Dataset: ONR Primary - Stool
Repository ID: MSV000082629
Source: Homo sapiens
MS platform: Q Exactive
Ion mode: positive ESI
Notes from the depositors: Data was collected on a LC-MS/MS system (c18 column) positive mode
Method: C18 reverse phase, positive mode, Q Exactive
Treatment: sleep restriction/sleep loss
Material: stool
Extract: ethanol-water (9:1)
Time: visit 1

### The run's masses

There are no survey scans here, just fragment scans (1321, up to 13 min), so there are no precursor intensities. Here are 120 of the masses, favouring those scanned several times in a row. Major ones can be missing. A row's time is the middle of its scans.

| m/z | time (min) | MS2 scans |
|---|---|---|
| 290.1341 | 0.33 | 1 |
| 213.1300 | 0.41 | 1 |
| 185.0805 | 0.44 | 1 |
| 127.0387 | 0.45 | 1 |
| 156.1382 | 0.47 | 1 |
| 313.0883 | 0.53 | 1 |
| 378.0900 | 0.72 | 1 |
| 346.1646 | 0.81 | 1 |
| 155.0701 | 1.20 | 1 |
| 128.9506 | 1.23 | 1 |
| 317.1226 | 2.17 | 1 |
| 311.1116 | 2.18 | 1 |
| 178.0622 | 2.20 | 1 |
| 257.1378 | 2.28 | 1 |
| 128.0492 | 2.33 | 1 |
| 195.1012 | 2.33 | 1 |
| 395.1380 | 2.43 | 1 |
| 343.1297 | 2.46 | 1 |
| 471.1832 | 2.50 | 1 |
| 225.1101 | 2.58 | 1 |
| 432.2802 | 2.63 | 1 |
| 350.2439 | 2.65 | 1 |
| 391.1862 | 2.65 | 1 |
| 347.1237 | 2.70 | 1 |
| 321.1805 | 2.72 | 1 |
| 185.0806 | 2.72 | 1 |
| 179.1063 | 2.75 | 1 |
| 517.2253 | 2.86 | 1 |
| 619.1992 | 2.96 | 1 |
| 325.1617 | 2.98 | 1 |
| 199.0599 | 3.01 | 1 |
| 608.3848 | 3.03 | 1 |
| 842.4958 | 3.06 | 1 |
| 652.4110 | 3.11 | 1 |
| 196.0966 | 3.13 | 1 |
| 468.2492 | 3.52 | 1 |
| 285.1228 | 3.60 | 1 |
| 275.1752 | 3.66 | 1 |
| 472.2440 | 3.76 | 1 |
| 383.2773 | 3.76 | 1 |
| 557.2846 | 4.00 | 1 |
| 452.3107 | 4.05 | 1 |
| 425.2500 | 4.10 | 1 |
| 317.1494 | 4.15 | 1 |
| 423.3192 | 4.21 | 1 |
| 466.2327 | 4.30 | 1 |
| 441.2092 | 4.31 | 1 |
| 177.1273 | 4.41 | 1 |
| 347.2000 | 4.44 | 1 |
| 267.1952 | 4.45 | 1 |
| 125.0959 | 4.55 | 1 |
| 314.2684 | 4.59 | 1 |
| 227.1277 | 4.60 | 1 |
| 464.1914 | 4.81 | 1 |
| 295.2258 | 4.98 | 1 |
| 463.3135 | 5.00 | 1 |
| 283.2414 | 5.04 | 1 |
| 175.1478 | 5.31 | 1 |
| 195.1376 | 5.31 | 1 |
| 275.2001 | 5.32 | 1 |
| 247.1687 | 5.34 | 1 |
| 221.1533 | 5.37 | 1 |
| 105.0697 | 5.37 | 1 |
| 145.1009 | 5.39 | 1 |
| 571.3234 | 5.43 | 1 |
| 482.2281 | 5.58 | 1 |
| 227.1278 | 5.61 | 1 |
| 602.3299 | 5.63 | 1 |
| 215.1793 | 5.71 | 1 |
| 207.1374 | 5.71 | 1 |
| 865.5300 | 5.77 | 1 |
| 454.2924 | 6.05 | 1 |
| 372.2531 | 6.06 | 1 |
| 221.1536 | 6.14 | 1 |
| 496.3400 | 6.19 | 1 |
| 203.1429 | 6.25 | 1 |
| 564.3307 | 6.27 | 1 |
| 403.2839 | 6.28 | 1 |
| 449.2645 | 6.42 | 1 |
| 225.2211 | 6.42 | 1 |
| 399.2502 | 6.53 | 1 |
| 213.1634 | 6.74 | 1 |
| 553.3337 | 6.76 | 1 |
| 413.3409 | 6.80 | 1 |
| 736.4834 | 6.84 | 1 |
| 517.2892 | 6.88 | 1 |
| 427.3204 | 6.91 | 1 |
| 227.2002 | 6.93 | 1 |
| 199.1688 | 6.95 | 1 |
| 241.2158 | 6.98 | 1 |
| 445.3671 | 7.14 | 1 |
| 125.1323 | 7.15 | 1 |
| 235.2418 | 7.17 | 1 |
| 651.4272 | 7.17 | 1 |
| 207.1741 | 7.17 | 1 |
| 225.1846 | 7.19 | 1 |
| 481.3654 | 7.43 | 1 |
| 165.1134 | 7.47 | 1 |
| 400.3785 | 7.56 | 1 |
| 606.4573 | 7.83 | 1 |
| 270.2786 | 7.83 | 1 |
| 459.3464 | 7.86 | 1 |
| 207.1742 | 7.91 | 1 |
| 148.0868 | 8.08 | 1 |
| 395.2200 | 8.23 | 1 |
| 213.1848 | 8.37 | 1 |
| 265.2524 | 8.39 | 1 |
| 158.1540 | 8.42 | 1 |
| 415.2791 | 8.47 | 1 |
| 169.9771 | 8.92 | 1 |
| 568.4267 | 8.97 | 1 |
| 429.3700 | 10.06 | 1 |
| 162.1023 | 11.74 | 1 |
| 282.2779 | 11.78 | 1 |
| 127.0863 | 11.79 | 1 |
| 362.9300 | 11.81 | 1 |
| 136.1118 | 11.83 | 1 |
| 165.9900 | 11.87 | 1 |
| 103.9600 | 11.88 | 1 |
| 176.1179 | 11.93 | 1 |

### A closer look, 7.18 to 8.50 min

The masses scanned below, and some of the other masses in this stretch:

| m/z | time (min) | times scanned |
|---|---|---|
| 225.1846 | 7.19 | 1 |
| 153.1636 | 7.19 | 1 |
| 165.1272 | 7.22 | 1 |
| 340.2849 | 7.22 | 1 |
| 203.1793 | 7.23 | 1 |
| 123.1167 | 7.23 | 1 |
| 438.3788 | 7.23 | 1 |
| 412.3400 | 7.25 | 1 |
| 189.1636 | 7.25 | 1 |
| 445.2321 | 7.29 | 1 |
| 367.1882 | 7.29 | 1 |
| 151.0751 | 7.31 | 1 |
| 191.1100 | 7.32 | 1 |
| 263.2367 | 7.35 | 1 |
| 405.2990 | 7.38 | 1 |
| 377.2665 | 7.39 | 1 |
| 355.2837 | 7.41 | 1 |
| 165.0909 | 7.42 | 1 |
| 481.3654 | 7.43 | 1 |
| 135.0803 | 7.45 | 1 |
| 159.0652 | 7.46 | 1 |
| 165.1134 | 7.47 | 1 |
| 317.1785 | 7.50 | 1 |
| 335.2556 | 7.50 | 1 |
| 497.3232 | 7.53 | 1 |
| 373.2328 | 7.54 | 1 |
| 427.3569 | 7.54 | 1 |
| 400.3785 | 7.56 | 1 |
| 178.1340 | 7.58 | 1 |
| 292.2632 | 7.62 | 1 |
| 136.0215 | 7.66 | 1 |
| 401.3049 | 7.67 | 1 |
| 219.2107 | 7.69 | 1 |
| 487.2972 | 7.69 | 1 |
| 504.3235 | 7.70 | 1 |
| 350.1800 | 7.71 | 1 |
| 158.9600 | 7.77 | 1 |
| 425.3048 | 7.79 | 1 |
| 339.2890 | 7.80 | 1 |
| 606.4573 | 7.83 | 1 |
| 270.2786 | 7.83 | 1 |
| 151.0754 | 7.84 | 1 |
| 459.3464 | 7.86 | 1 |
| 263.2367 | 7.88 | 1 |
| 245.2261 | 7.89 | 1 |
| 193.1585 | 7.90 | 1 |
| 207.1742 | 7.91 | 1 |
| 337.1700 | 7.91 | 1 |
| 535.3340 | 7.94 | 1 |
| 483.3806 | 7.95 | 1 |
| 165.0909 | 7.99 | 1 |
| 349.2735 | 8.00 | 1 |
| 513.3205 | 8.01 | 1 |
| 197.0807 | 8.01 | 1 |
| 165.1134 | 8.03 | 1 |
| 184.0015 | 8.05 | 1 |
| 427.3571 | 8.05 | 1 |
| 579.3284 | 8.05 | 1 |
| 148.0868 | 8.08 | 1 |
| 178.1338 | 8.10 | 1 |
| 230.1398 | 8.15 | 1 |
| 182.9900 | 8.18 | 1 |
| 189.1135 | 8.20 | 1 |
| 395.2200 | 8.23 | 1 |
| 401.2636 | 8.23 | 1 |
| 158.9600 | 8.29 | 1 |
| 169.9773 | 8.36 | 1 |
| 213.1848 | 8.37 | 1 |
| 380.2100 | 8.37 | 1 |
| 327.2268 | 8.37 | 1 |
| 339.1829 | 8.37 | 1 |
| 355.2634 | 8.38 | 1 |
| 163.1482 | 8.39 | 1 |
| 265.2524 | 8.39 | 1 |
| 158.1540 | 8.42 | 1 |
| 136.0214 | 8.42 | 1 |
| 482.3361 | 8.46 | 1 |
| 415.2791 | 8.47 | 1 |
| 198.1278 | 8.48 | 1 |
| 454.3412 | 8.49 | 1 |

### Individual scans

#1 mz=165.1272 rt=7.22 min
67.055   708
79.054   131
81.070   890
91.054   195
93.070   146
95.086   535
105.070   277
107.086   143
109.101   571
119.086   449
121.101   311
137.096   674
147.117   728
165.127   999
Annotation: Ion formula C11H17O+; adduct and structure open.

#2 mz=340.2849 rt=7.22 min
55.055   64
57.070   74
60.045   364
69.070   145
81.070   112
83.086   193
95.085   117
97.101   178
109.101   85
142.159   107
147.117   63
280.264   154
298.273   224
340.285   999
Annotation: Ion formula C20H38NO3+; adduct and structure open.

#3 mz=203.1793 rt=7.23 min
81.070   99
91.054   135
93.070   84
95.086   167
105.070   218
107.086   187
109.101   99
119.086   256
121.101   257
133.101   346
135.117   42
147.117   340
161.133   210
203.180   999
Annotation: Ion formula C15H23+; adduct and structure open.

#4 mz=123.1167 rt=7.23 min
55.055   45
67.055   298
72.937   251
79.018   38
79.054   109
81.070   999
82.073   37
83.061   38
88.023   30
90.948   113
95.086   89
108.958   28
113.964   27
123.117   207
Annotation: Ion formula C9H15+; adduct and structure open.

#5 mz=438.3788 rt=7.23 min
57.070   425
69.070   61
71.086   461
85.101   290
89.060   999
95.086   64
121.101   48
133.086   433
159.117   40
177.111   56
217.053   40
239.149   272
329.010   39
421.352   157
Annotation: Likely formula C23H48O6 ([M+NH4]+, ion C23H52NO6+). Class: Organooxygen compounds.

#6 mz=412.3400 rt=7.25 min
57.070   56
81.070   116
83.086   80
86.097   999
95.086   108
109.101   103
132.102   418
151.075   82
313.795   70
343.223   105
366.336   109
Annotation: Ion formula C24H46NO4+; adduct and structure open. Class: Carboxylic acids and derivatives.

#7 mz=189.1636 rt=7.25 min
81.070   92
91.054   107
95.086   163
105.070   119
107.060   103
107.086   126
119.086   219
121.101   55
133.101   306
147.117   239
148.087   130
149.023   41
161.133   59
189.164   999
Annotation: Ion formula C14H21+; adduct and structure open.

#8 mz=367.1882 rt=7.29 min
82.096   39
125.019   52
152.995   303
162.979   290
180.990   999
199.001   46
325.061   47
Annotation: Likely formula C16H31O7P ([M+H]+, ion C16H32O7P+). Class: Organic phosphonic acids and derivatives.
Candidates for C16H31O7P [M+H]+, with the chance of each: CCCCOC(=O)CC(C(=O)O)P(=O)(OCCCC)OCCCC (in silico) 7%; CCCCOC(=O)CC(C(=O)OCCCC)P(=O)(OCC)OCC (in silico) 5%; other 88%

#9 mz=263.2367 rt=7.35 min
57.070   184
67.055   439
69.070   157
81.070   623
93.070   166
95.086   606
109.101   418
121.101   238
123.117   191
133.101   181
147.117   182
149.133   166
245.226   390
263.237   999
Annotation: Ion formula C18H31O+; adduct and structure open. Class: Fatty Acyls.

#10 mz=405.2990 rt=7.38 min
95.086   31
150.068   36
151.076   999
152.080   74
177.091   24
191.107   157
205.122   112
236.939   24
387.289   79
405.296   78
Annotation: Ion formula C25H41O4+; adduct and structure open. Class: Prenol lipids.

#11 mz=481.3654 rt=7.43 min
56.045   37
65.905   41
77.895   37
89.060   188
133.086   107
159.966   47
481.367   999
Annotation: Fragments with one fitting formula: 133.086 C6H13O3+, 89.060 C4H9O2+. Possible markers: 133.086 (polyethylene glycol unit), 89.060 (polyethylene glycol unit).

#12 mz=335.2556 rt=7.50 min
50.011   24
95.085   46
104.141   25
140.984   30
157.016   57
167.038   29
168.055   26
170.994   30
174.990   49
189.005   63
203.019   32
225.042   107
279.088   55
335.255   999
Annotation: Ion formula probably C19H36NaO3+. Another ion of the same compound would help confirm this.

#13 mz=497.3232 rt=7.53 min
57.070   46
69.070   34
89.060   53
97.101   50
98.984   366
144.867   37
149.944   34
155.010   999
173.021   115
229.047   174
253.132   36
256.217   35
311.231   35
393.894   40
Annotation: Lipid LPG O-18:1 (C24H49O8P, [M+H]+); chains and positions are not fixed.

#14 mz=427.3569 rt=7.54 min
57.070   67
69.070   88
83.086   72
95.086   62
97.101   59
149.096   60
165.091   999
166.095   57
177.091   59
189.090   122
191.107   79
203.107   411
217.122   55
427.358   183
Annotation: Ion formula C29H47O2+; adduct and structure open. Class: Prenol lipids.

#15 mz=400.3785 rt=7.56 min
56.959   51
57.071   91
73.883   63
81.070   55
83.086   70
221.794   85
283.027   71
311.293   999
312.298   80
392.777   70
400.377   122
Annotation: Ion formula C24H50NO3+; adduct and structure open.
Candidates for C24H50NO3 [M]+, with the chance of each: 2-hydroxyethyl-dimethyl-(2-octadecanoyloxyethyl)azanium, CCCCCCCCCCCCCCCCCC(=O)OCC[N+](C)(C)CCO 42%; other 58%

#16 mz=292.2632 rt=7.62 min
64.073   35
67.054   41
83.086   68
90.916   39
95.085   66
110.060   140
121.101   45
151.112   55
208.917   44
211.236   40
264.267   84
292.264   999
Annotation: Ion formula C19H34NO+; adduct and structure open.
Candidates for C19H33NO [M+H]+, with the chance of each: Mycalazal 14, CCCCCCCCCCCCCCc1ccc(C=O)[nH]1 17%; 4-tetradecyl-1H-pyrrole-2-carbaldehyde, CCCCCCCCCCCCCCc1c[nH]c(C=O)c1 4%; other 79%

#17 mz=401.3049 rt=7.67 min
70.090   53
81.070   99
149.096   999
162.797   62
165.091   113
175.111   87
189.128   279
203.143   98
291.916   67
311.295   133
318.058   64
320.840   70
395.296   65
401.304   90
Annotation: Likely formula C26H40O3 ([M+H]+, ion C26H41O3+).

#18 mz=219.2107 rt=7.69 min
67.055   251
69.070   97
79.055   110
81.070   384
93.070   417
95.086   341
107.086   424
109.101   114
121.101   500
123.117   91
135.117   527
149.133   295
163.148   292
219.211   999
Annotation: Ion formula C16H27+; adduct and structure open.

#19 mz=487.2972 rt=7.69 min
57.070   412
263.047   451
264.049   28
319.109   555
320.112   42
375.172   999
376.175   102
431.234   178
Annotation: Mass differences fit C4H8 to 431.234. [M+H]+ of C29H43O4P; best candidate, uncertain: CC(C)(C)c1cc2c(c(C(C)(C)C)c1)OP(=O)(O)Oc1c(cc(C(C)(C)C)cc1C(C)(C)C)C2.
Candidates for C29H43O4P [M+H]+, with the chance of each: CC(C)(C)c1cc2c(c(C(C)(C)C)c1)OP(=O)(O)Oc1c(cc(C(C)(C)C)cc1C(C)(C)C)C2 53%; CC(C)(C)c1ccc2c(C(C)(C)C)c1Cc1c(C(C)(C)C)ccc(c1C(C)(C)C)OP(=O)(O)O2 4%; COP1(=O)Oc2c(cc(C(C)(C)C)cc2C(C)(C)C)-c2cc(C(C)(C)C)cc(C(C)(C)C)c2O1 4%; CC(C)(C)c1cc2c(c(C(C)(C)C)c1)Cc1c(cc(C(C)(C)C)cc1C(C)(C)C)OP(=O)(O)O2 4%; other 35%

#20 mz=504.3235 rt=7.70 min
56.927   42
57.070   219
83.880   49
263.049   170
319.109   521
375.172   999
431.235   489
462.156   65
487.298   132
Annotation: Appears at about the same time as scan 19, and together they fit one molecule, C29H43O4P, as [M+H]+ there and [M+NH4]+ here. Mass differences fit NH3 to 487.298. [M+NH4]+ of C29H43O4P; best candidate, uncertain: CC(C)(C)c1cc2c(c(C(C)(C)C)c1)OP(=O)(O)Oc1c(cc(C(C)(C)C)cc1C(C)(C)C)C2.
Candidates for C29H43O4P [M+NH4]+, with the chance of each: CC(C)(C)c1cc2c(c(C(C)(C)C)c1)OP(=O)(O)Oc1c(cc(C(C)(C)C)cc1C(C)(C)C)C2 62%; other 38%

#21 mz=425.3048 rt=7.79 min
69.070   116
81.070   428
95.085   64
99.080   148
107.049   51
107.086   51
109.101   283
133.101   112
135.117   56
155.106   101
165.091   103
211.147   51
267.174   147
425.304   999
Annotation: Ion formula C28H41O3+; adduct and structure open. Class: Steroids and steroid derivatives.

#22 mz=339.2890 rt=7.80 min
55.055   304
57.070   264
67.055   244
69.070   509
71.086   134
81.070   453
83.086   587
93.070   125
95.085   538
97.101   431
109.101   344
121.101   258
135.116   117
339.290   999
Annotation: Likely formula C21H40O4 ([M+H-H2O]+, ion C21H39O3+). Class: Glycerolipids.

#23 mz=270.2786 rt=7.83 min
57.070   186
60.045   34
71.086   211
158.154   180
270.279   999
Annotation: Likely formula C17H35NO ([M+H]+, ion C17H36NO+).
Candidates for C17H35NO [M+H]+, with the chance of each: N,N-bis(2-ethylhexyl)formamide, CCCCC(CC)CN(C=O)CC(CC)CCCC 28%; N,N-dioctylformamide, CCCCCCCCN(C=O)CCCCCCCC 6%; N-octylnonanamide, CCCCCCCCNC(=O)CCCCCCCC 4%; other 62%

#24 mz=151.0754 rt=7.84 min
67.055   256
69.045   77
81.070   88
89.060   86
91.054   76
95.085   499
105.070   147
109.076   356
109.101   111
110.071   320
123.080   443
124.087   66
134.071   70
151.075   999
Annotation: Ion formula C9H11O2+; adduct and structure open.

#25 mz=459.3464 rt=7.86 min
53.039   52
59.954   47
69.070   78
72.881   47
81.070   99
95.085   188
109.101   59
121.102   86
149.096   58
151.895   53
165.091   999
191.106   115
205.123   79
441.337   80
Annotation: Ion formula C29H47O4+; adduct and structure open. Class: Prenol lipids.

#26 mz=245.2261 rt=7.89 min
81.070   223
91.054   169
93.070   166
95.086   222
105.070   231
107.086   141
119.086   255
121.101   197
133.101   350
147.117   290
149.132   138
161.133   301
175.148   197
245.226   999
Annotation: Ion formula C18H29+; adduct and structure open. May be an in-source fragment.

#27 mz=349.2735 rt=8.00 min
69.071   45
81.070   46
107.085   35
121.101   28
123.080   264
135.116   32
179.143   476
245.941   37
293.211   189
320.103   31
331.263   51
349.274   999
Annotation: Ion formula C22H37O3+; adduct and structure open.

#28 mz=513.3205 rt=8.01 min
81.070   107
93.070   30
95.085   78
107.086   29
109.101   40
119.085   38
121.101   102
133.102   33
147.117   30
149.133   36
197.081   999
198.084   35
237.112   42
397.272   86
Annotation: Fragments with one fitting formula: 121.101 C9H13+, 95.085 C7H11+, 81.070 C6H9+. Ranked ion formulas (unconfirmed): C31H45O6+, score 0.89.

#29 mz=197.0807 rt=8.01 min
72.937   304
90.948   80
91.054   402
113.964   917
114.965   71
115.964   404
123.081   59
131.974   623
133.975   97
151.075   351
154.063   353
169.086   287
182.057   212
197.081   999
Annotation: Mass differences fit CO to 169.086, CH2O2 to 151.075. Ion formula probably C10H13O4+. The call may need more than this one scan.

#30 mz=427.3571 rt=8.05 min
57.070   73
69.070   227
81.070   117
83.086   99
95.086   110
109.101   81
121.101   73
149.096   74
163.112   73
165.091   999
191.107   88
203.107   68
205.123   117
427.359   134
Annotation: Ion formula C29H47O2+; adduct and structure open. Class: Prenol lipids.

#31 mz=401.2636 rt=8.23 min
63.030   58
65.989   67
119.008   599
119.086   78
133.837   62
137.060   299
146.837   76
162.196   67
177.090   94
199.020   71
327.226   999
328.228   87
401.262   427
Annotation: Fragments with one fitting formula: 137.060 C8H9O2+, 119.086 C9H11+.

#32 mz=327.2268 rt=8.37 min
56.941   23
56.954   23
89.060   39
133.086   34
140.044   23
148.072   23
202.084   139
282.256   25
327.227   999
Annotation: Fragments with one fitting formula: 133.086 C6H13O3+, 89.060 C4H9O2+. Possible markers: 133.086 (polyethylene glycol unit), 89.060 (polyethylene glycol unit).

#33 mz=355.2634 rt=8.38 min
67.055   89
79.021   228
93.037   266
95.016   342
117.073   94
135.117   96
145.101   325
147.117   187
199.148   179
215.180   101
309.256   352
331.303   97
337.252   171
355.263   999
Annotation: Mass differences fit H2O to 337.252. Ion formula C24H35O2+; adduct and structure open.

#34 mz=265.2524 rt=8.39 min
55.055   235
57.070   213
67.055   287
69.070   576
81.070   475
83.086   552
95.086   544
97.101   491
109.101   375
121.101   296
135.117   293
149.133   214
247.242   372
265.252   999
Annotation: FA 18:1, C18H34O2, [M+H-H2O]+ (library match).

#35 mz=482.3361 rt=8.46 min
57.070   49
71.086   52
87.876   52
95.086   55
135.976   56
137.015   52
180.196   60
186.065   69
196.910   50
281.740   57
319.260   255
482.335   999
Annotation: Fragments with one fitting formula: 95.086 C7H11+, 71.086 C5H11+, 57.070 C4H9+.

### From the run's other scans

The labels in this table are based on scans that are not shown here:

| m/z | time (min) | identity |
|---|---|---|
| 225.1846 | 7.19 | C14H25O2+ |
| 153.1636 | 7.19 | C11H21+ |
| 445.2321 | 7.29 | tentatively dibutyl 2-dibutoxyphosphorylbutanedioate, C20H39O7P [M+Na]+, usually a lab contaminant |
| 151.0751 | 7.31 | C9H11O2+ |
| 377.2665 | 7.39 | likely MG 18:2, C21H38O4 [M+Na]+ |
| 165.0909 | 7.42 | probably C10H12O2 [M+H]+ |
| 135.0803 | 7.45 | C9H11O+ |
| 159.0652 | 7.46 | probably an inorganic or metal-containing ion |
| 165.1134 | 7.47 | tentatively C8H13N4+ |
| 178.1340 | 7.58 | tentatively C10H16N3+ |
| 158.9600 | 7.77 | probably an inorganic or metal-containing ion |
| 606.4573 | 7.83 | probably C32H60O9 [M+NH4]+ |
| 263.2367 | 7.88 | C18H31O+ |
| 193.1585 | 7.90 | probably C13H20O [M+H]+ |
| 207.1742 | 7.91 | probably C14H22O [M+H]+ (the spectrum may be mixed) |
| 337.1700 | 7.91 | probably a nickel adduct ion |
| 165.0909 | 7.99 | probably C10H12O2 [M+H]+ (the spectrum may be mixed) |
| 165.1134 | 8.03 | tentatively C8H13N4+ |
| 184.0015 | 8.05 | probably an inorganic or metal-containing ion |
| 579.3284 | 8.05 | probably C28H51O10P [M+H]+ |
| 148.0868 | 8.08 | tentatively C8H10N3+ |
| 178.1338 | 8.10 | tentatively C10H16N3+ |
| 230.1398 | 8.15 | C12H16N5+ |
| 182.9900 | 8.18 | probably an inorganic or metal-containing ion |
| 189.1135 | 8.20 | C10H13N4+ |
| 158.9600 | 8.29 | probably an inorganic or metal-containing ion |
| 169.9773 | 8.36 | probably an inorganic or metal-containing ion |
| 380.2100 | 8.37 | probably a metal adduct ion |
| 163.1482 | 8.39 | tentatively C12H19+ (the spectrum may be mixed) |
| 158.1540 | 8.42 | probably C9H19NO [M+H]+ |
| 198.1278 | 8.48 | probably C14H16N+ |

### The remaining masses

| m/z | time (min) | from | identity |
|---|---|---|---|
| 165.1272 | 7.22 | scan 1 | C11H17O+ |
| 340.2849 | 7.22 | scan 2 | C20H38NO3+ |
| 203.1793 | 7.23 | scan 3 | C15H23+ |
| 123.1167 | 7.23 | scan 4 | C9H15+ |
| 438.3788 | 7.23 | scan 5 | probably C23H48O6 [M+NH4]+ |
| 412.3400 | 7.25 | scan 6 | C24H46NO4+ |
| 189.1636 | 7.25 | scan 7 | C14H21+ |
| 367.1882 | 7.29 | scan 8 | probably C16H31O7P [M+H]+ |
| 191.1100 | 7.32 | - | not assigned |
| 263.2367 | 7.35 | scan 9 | C18H31O+ |
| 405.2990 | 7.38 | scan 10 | C25H41O4+ |
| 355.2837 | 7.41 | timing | probably [M+H]+ of the molecule that gives 377.2665 (likely MG 18:2) |
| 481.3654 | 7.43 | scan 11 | not assigned |
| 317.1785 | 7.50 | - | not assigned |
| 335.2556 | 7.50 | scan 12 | tentatively C19H36NaO3+ |
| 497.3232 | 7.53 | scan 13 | LPG O-18:1, C24H49O8P [M+H]+ |
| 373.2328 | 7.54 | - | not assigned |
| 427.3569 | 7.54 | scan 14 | C29H47O2+ |
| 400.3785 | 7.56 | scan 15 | C24H50NO3+ |
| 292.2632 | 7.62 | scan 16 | C19H34NO+ |
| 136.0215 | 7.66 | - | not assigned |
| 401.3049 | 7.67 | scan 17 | probably C26H40O3 [M+H]+ |
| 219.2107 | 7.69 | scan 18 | C16H27+ |
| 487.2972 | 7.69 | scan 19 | tentatively CC(C)(C)c1cc2c(c(C(C)(C)C)c1)OP(=O)(O)Oc1c(cc(C(C)(C)C)cc1C(C)(C)C)C2, C29H43O4P [M+H]+, usually a lab contaminant |
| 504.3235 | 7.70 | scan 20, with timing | probably [M+NH4]+ of the molecule that gives 487.2972 (C29H43O4P), usually a lab contaminant |
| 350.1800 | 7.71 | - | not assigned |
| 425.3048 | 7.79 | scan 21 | C28H41O3+ |
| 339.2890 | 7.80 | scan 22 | probably C21H40O4 [M+H-H2O]+ |
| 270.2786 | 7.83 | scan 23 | probably C17H35NO [M+H]+ |
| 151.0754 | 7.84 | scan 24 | C9H11O2+ |
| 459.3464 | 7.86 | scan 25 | C29H47O4+ |
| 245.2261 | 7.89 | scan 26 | C18H29+ |
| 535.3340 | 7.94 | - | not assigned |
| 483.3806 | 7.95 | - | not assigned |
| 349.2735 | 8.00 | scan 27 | C22H37O3+ |
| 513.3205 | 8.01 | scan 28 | not assigned |
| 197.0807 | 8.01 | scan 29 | tentatively C10H13O4+ |
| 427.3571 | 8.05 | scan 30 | C29H47O2+ |
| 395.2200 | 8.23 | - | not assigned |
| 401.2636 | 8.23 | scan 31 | not assigned |
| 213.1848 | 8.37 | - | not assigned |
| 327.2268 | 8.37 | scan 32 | not assigned |
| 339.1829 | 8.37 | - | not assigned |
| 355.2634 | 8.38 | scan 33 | C24H35O2+ |
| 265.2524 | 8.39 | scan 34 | putatively FA 18:1, C18H34O2 [M+H-H2O]+ |
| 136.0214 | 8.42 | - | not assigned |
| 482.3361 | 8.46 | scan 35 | not assigned |
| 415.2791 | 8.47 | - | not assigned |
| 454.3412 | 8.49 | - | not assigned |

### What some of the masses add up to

- At 7.39 min, 2 masses probably come from one molecule, likely MG 18:2 (C21H38O4): 377.2665 [M+Na]+ and 355.2837 [M+H]+.
- At 7.69 min, 2 masses probably come from one molecule, tentatively CC(C)(C)c1cc2c(c(C(C)(C)C)c1)OP(=O)(O)Oc1c(cc(C(C)(C)C)cc1C(C)(C)C)C2 (C29H43O4P), usually a lab contaminant: 487.2972 [M+H]+ and 504.3235 [M+NH4]+.